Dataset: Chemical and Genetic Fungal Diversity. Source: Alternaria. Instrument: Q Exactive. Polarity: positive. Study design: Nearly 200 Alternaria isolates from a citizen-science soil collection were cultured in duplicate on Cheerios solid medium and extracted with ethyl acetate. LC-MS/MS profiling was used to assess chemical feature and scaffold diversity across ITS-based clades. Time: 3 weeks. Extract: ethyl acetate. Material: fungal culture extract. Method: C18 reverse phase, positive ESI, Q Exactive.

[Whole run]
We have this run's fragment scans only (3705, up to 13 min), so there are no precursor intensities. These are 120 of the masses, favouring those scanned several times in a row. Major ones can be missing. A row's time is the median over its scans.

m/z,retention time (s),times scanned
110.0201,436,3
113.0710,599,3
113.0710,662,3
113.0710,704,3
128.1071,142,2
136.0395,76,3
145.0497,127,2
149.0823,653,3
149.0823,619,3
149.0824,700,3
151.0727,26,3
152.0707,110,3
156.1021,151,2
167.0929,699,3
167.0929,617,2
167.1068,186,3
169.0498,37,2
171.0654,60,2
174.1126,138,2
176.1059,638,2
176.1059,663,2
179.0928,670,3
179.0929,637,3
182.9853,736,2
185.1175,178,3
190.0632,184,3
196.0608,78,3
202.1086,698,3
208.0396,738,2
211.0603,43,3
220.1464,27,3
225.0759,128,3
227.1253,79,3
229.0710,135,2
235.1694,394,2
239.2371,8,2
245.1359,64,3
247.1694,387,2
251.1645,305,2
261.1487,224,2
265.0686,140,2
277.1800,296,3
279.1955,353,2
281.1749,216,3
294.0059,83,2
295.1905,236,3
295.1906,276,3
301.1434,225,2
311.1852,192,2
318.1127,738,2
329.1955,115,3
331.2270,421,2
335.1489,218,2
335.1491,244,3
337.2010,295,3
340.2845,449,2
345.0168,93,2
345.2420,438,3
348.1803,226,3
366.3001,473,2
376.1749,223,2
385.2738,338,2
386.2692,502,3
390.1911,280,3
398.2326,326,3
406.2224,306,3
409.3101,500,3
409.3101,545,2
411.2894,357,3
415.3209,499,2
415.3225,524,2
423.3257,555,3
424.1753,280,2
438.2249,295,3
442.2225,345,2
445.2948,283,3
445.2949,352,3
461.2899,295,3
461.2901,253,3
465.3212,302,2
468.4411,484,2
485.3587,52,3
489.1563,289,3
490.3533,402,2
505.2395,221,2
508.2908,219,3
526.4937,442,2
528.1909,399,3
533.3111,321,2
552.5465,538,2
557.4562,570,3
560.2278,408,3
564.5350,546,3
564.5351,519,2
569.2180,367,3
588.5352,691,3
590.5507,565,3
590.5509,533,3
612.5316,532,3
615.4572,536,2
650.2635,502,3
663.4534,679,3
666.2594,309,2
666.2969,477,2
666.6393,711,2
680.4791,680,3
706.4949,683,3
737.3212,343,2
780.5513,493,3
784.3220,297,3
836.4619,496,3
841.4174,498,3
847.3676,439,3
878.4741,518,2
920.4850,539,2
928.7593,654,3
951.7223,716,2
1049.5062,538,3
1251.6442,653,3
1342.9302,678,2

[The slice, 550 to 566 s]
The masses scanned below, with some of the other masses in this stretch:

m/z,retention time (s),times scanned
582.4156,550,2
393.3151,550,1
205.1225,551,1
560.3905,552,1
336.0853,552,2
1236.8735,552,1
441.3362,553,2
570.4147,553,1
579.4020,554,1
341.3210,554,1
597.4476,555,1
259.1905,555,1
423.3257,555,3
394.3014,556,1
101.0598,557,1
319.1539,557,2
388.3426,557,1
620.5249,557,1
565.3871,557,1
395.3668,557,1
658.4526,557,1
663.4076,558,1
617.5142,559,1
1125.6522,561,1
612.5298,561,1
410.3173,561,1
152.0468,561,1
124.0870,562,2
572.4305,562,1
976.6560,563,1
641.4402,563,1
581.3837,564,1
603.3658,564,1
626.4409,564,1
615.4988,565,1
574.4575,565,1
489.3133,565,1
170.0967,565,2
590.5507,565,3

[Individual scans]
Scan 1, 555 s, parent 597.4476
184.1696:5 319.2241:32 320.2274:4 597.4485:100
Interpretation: Best ion formula, uncertain: C36H62NaO5+.
Peak assignments: 319.2241: C18H32NaO3+; 597.4485: C36H62NaO5+ precursor
Ranked candidates for C36H62O5 [M+Na]+: CCC=CCC=CCC(O)CCCCCCCCC(=O)OC(CC=CCC=CCC)CCCCCCCCC(=O)O (10%); CCC=CCCC(O)CC=CCCCCCCCC(=O)OC(CC=CCCCCCCCC(=O)O)CCC=CCC (5%); none of these (85%)

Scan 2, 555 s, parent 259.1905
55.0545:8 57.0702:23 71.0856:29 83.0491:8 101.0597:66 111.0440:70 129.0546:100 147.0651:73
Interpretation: [M+H]+ of C14H26O4; probably Mono(2-ethylhexyl) adipate, CCCCC(CC)COC(=O)CCCCC(=O)O or a near isomer.
Peak assignments: 55.0545: C4H7+; 57.0702: C4H9+; 71.0856: C5H11+; 83.0491: C5H7O+; 101.0597: C5H9O2+; 111.0440: C6H7O2+; 129.0546: C6H9O3+; 147.0651: C6H11O4+
Ranked candidates for C14H26O4 [M+H]+: Mono(2-ethylhexyl) adipate, CCCCC(CC)COC(=O)CCCCC(=O)O (40%); Diisobutyl adipate, CC(C)COC(=O)CCCCC(=O)OCC(C)C (4%); none of these (56%)

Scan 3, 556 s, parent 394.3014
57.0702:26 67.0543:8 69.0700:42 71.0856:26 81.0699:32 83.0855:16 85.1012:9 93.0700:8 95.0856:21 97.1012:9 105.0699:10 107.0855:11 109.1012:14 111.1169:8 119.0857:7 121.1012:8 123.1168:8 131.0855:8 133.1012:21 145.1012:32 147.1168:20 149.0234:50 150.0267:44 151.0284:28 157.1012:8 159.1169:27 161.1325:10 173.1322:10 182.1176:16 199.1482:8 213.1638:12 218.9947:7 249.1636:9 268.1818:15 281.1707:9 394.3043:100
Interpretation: Fragments with one fitting formula: 173.1322 C13H17+, 161.1325 C12H17+, 159.1169 C12H15+, 157.1012 C12H13+, 147.1168 C11H15+, 145.1012 C11H13+, 133.1012 C10H13+, 131.0855 C10H11+, 123.1168 C9H15+, 121.1012 C9H13+, 119.0857 C9H11+, 111.1169 C8H15+, 109.1012 C8H13+, 107.0855 C8H11+, 105.0699 C8H9+, 97.1012 C7H13+, 95.0856 C7H11+, 93.0700 C7H9+, 85.1012 C6H13+, 83.0855 C6H11+, 81.0699 C6H9+, 71.0856 C5H11+, 69.0700 C5H9+, 67.0543 C5H7+, 57.0702 C4H9+.

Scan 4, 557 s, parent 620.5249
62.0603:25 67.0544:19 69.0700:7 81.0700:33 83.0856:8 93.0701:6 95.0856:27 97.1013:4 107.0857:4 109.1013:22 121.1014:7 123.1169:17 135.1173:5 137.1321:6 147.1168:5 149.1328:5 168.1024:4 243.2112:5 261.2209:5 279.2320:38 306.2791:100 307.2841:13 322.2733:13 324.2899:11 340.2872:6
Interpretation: Best ion formula, uncertain: C38H70NO5+.
Peak assignments: 62.0603: C2H8NO+; 67.0544: C5H7+; 69.0700: C5H9+; 81.0700: C6H9+; 83.0856: C6H11+; 93.0701: C7H9+; 95.0856: C7H11+; 97.1013: C7H13+; 107.0857: C8H11+; 109.1013: C8H13+; 121.1014: C9H13+; 123.1169: C9H15+; 135.1173: C10H15+; 137.1321: C10H17+; 147.1168: C11H15+; 149.1328: C11H17+; 168.1024: C9H14NO2+; 243.2112: C18H27+; 261.2209: C18H29O+; 279.2320: C18H31O2+; 306.2791: C20H36NO+; 322.2733: C20H36NO2+; 324.2899: C20H38NO2+

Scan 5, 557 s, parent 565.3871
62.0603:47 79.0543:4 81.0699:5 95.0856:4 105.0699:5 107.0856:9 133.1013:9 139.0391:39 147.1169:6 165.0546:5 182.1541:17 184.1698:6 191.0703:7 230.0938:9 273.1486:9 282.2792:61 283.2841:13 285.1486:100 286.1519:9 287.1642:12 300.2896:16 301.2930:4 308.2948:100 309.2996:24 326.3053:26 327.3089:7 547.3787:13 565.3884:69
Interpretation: Best ion formula, uncertain: C34H54NaO5+. This ion alone may not settle the call. Some main peaks are unassigned, so the spectrum may be mixed.

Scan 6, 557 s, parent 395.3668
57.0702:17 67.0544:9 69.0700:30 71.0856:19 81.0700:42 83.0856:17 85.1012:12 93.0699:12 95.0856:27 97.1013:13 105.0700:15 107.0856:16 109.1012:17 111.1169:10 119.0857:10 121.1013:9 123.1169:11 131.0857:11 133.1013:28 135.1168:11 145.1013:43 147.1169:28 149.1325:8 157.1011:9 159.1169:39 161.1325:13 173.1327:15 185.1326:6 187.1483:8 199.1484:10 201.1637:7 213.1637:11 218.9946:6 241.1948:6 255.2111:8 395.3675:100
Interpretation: Ion C29H47+, likely [M+H-2H2O]+ of C29H50O2; structure open. Likely class: Steroids and steroid derivatives.
Peak assignments: 57.0702: C4H9+; 67.0544: C5H7+; 69.0700: C5H9+; 71.0856: C5H11+; 81.0700: C6H9+; 83.0856: C6H11+; 85.1012: C6H13+; 93.0699: C7H9+; 95.0856: C7H11+; 97.1013: C7H13+; 105.0700: C8H9+; 107.0856: C8H11+; 109.1012: C8H13+; 111.1169: C8H15+; 119.0857: C9H11+; 121.1013: C9H13+; 123.1169: C9H15+; 131.0857: C10H11+; 133.1013: C10H13+; 135.1168: C10H15+; 145.1013: C11H13+; 147.1169: C11H15+; 149.1325: C11H17+; 157.1011: C12H13+; 159.1169: C12H15+; 161.1325: C12H17+; 173.1327: C13H17+; 185.1326: C14H17+; 187.1483: C14H19+; 199.1484: C15H19+; 201.1637: C15H21+; 213.1637: C16H21+; 241.1948: C18H25+; 255.2111: C19H27+; 395.3675: C29H47+ precursor

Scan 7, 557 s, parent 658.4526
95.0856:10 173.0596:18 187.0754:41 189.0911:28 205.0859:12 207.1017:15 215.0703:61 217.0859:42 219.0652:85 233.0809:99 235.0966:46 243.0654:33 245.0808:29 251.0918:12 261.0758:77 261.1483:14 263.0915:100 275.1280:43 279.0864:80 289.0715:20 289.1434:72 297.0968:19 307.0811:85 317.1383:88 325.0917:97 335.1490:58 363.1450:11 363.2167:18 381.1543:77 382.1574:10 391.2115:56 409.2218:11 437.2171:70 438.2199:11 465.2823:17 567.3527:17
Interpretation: Best ion formula, uncertain: C35H64NO10+.
Peak assignments: 95.0856: C7H11+; 173.0596: C11H9O2+; 187.0754: C12H11O2+; 189.0911: C12H13O2+; 205.0859: C12H13O3+; 207.1017: C12H15O3+; 215.0703: C13H11O3+; 217.0859: C13H13O3+; 219.0652: C12H11O4+; 233.0809: C13H13O4+; 235.0966: C13H15O4+; 243.0654: C14H11O4+; 245.0808: C14H13O4+; 251.0918: C13H15O5+; 261.0758: C14H13O5+; 261.1483: C16H21O3+; 263.0915: C14H15O5+; 275.1280: C16H19O4+; 279.0864: C14H15O6+; 289.0715: C15H13O6+; 289.1434: C17H21O4+; 297.0968: C14H17O7+; 307.0811: C15H15O7+; 317.1383: C18H21O5+; 325.0917: C15H17O8+; 335.1490: C18H23O6+

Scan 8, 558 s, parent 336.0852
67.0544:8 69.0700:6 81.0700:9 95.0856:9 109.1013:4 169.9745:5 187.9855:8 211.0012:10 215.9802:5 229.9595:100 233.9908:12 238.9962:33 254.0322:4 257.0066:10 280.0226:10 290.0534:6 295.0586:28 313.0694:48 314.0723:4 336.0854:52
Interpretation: Precursor loses C4H8 to 280.0226. Fragments with one fitting formula: 95.0856 C7H11+, 81.0700 C6H9+, 69.0700 C5H9+, 67.0544 C5H7+.

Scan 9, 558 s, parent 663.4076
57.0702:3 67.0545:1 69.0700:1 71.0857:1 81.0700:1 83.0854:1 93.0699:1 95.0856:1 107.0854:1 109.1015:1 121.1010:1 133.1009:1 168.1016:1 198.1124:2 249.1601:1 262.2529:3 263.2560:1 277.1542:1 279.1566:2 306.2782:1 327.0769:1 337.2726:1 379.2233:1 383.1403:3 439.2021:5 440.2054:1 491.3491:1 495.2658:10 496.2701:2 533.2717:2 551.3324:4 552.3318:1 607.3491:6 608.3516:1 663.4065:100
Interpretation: Fragments with one fitting formula: 133.1009 C10H13+, 121.1010 C9H13+, 109.1015 C8H13+, 95.0856 C7H11+, 93.0699 C7H9+, 83.0854 C6H11+, 81.0700 C6H9+, 71.0857 C5H11+, 69.0700 C5H9+, 67.0545 C5H7+, 57.0702 C4H9+.

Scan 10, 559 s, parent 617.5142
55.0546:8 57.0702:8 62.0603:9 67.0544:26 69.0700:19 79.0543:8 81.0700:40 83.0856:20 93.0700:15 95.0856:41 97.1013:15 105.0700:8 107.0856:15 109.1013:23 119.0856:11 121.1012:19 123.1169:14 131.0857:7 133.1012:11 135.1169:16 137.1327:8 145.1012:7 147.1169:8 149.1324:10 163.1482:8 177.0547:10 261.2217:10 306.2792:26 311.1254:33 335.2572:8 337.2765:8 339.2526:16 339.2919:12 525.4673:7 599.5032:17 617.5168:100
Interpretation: Best ion formula, uncertain: C39H69O5+.
Peak assignments: 55.0546: C4H7+; 57.0702: C4H9+; 67.0544: C5H7+; 69.0700: C5H9+; 79.0543: C6H7+; 81.0700: C6H9+; 83.0856: C6H11+; 93.0700: C7H9+; 95.0856: C7H11+; 97.1013: C7H13+; 105.0700: C8H9+; 107.0856: C8H11+; 109.1013: C8H13+; 119.0856: C9H11+; 121.1012: C9H13+; 123.1169: C9H15+; 131.0857: C10H11+; 133.1012: C10H13+; 135.1169: C10H15+; 137.1327: C10H17+; 145.1012: C11H13+; 147.1169: C11H15+; 149.1324: C11H17+; 163.1482: C12H19+; 177.0547: C10H9O3+; 261.2217: C18H29O+; 335.2572: C21H35O3+; 339.2526: C20H35O4+; 525.4673: C36H61O2+; 599.5032: C39H67O4+; 617.5168: C39H69O5+ precursor

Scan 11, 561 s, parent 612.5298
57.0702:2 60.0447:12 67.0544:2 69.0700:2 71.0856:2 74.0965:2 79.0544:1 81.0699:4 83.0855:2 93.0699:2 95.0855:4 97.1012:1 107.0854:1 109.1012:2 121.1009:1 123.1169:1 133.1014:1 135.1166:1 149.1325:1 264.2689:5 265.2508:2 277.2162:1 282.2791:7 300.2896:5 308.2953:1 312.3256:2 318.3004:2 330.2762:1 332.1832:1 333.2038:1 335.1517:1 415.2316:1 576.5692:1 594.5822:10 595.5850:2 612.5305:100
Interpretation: Fragments with one fitting formula: 149.1325 C11H17+, 135.1166 C10H15+, 133.1014 C10H13+, 123.1169 C9H15+, 121.1009 C9H13+, 109.1012 C8H13+, 107.0854 C8H11+, 97.1012 C7H13+, 95.0855 C7H11+, 93.0699 C7H9+, 83.0855 C6H11+, 81.0699 C6H9+, 79.0544 C6H7+, 74.0965 C4H12N+, 71.0856 C5H11+, 69.0700 C5H9+, 67.0544 C5H7+, 60.0447 C2H6NO+, 57.0702 C4H9+.

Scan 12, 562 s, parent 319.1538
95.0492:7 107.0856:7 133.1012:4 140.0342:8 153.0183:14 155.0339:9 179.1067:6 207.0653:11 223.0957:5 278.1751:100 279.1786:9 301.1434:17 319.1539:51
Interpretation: Ion C18H23O5+, likely [M+H]+ of C18H22O5; structure open. Some main peaks are unassigned, so the spectrum may be mixed.

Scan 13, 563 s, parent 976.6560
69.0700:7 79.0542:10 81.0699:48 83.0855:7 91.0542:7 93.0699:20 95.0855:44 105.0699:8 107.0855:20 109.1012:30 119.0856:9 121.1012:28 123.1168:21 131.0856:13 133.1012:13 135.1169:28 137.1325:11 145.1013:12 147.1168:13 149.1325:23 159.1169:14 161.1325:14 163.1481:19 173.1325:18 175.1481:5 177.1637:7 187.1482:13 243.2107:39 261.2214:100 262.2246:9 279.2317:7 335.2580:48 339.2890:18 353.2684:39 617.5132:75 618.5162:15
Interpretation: Fragments with one fitting formula: 173.1325 C13H17+, 163.1481 C12H19+, 161.1325 C12H17+, 159.1169 C12H15+, 149.1325 C11H17+, 147.1168 C11H15+, 145.1013 C11H13+, 137.1325 C10H17+, 135.1169 C10H15+, 133.1012 C10H13+, 131.0856 C10H11+, 123.1168 C9H15+, 121.1012 C9H13+, 119.0856 C9H11+, 109.1012 C8H13+, 107.0855 C8H11+, 105.0699 C8H9+, 95.0855 C7H11+, 93.0699 C7H9+, 91.0542 C7H7+, 83.0855 C6H11+, 81.0699 C6H9+, 79.0542 C6H7+, 69.0700 C5H9+.

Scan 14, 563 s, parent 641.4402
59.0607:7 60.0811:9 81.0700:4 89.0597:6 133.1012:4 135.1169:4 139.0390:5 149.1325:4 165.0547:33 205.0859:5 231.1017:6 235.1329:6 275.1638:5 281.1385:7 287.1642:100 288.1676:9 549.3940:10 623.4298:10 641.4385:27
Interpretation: Fragments with one fitting formula: 139.0390 C7H7O3+, 89.0597 C4H9O2+, 60.0811 C3H10N+, 59.0607 C2H7N2+.

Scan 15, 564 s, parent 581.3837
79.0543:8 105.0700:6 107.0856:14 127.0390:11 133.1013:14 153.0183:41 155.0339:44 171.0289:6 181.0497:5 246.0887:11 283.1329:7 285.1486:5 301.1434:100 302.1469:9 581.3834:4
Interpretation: Best ion formula, uncertain: C36H53O6+.
Peak assignments: 79.0543: C6H7+; 105.0700: C8H9+; 107.0856: C8H11+; 127.0390: C6H7O3+; 133.1013: C10H13+; 153.0183: C7H5O4+; 155.0339: C7H7O4+; 171.0289: C7H7O5+; 181.0497: C9H9O4+; 246.0887: C14H14O4+•; 283.1329: C18H19O3+; 285.1486: C18H21O3+; 301.1434: C18H21O4+; 581.3834: C36H53O6+ precursor

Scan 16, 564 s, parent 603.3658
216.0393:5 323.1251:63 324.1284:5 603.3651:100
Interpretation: Ion C36H52NaO6+, likely [M+Na]+ of C36H52O6; structure open.
Peak assignments: 323.1251: C18H20NaO4+; 603.3651: C36H52NaO6+ precursor
Ranked candidates for C36H52O6 [M+Na]+: CCCCCC=CCC=CCCCCCCCC(=O)Oc1cc(OC)c2c(c1C=O)OC(C)(CC(=O)C=C(C)C)CC2 (4%); CCCCCC=CCC=CCCCCCCCC(=O)Oc1cc(O)cc2c1C(=O)OC(C)CCCC(=O)CCCC=C2 (in silico) (4%); CCCCCC=CCC=CCCCCCCCC(=O)Oc1cc(O)c2c(c1)C=CCCCC(=O)CCCC(C)OC2=O (in silico) (4%); none of these (88%)

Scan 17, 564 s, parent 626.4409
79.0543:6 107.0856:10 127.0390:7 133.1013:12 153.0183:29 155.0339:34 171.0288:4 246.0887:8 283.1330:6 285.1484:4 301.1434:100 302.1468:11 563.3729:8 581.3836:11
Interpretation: Formula candidates: C38H60NO6+ 0.67. If C38H60NO6+: assigned product ions: 581.3836 C36H53O6+, 563.3729 C36H51O5+, 301.1434 C18H21O4+, 285.1484 C18H21O3+, 283.1330 C18H19O3+, 171.0288 C7H7O5+, 155.0339 C7H7O4+, 153.0183 C7H5O4+, 133.1013 C10H13+, 127.0390 C6H7O3+, 107.0856 C8H11+, 79.0543 C6H7+. Precursor loses C2H7N to 581.3836.

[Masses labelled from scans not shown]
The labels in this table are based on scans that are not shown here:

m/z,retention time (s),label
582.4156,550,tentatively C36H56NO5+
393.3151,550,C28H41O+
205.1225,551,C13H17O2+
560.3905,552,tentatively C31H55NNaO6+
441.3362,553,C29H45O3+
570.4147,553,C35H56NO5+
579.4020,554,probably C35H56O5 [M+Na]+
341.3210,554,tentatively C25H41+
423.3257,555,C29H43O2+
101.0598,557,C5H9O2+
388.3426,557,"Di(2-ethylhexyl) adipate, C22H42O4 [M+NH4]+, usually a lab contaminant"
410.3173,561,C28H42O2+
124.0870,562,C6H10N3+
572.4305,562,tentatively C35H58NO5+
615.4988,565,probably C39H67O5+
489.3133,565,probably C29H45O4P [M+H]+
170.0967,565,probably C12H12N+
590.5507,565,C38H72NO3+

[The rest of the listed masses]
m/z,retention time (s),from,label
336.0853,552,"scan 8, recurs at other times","unknown (perhaps background, or a peak's tail)"
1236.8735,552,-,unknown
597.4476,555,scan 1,tentatively C36H62NaO5+
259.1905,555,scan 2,"likely Mono(2-ethylhexyl) adipate or an isomer, C14H26O4 [M+H]+, usually a lab contaminant"
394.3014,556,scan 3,unknown
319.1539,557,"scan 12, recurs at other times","probably C18H22O5 [M+H]+ (the spectrum may be mixed) (perhaps background, or a peak's tail)"
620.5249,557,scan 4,tentatively C38H70NO5+
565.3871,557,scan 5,tentatively C34H54NaO5+ (the spectrum may be mixed)
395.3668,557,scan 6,probably C29H50O2 [M+H-2H2O]+
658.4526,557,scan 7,tentatively C35H64NO10+
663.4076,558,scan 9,unknown
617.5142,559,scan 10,tentatively C39H69O5+
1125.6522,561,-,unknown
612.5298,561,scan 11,unknown
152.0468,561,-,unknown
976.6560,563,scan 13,unknown
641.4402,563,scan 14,unknown
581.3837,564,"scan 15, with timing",probably [M+H]+ of the molecule that gives 603.3658 (C36H52O6)
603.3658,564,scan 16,probably C36H52O6 [M+Na]+
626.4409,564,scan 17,unknown
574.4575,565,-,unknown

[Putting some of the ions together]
- At 564 s, 2 masses probably come from one molecule, C36H52O6: 603.3658 [M+Na]+ and 581.3837 [M+H]+.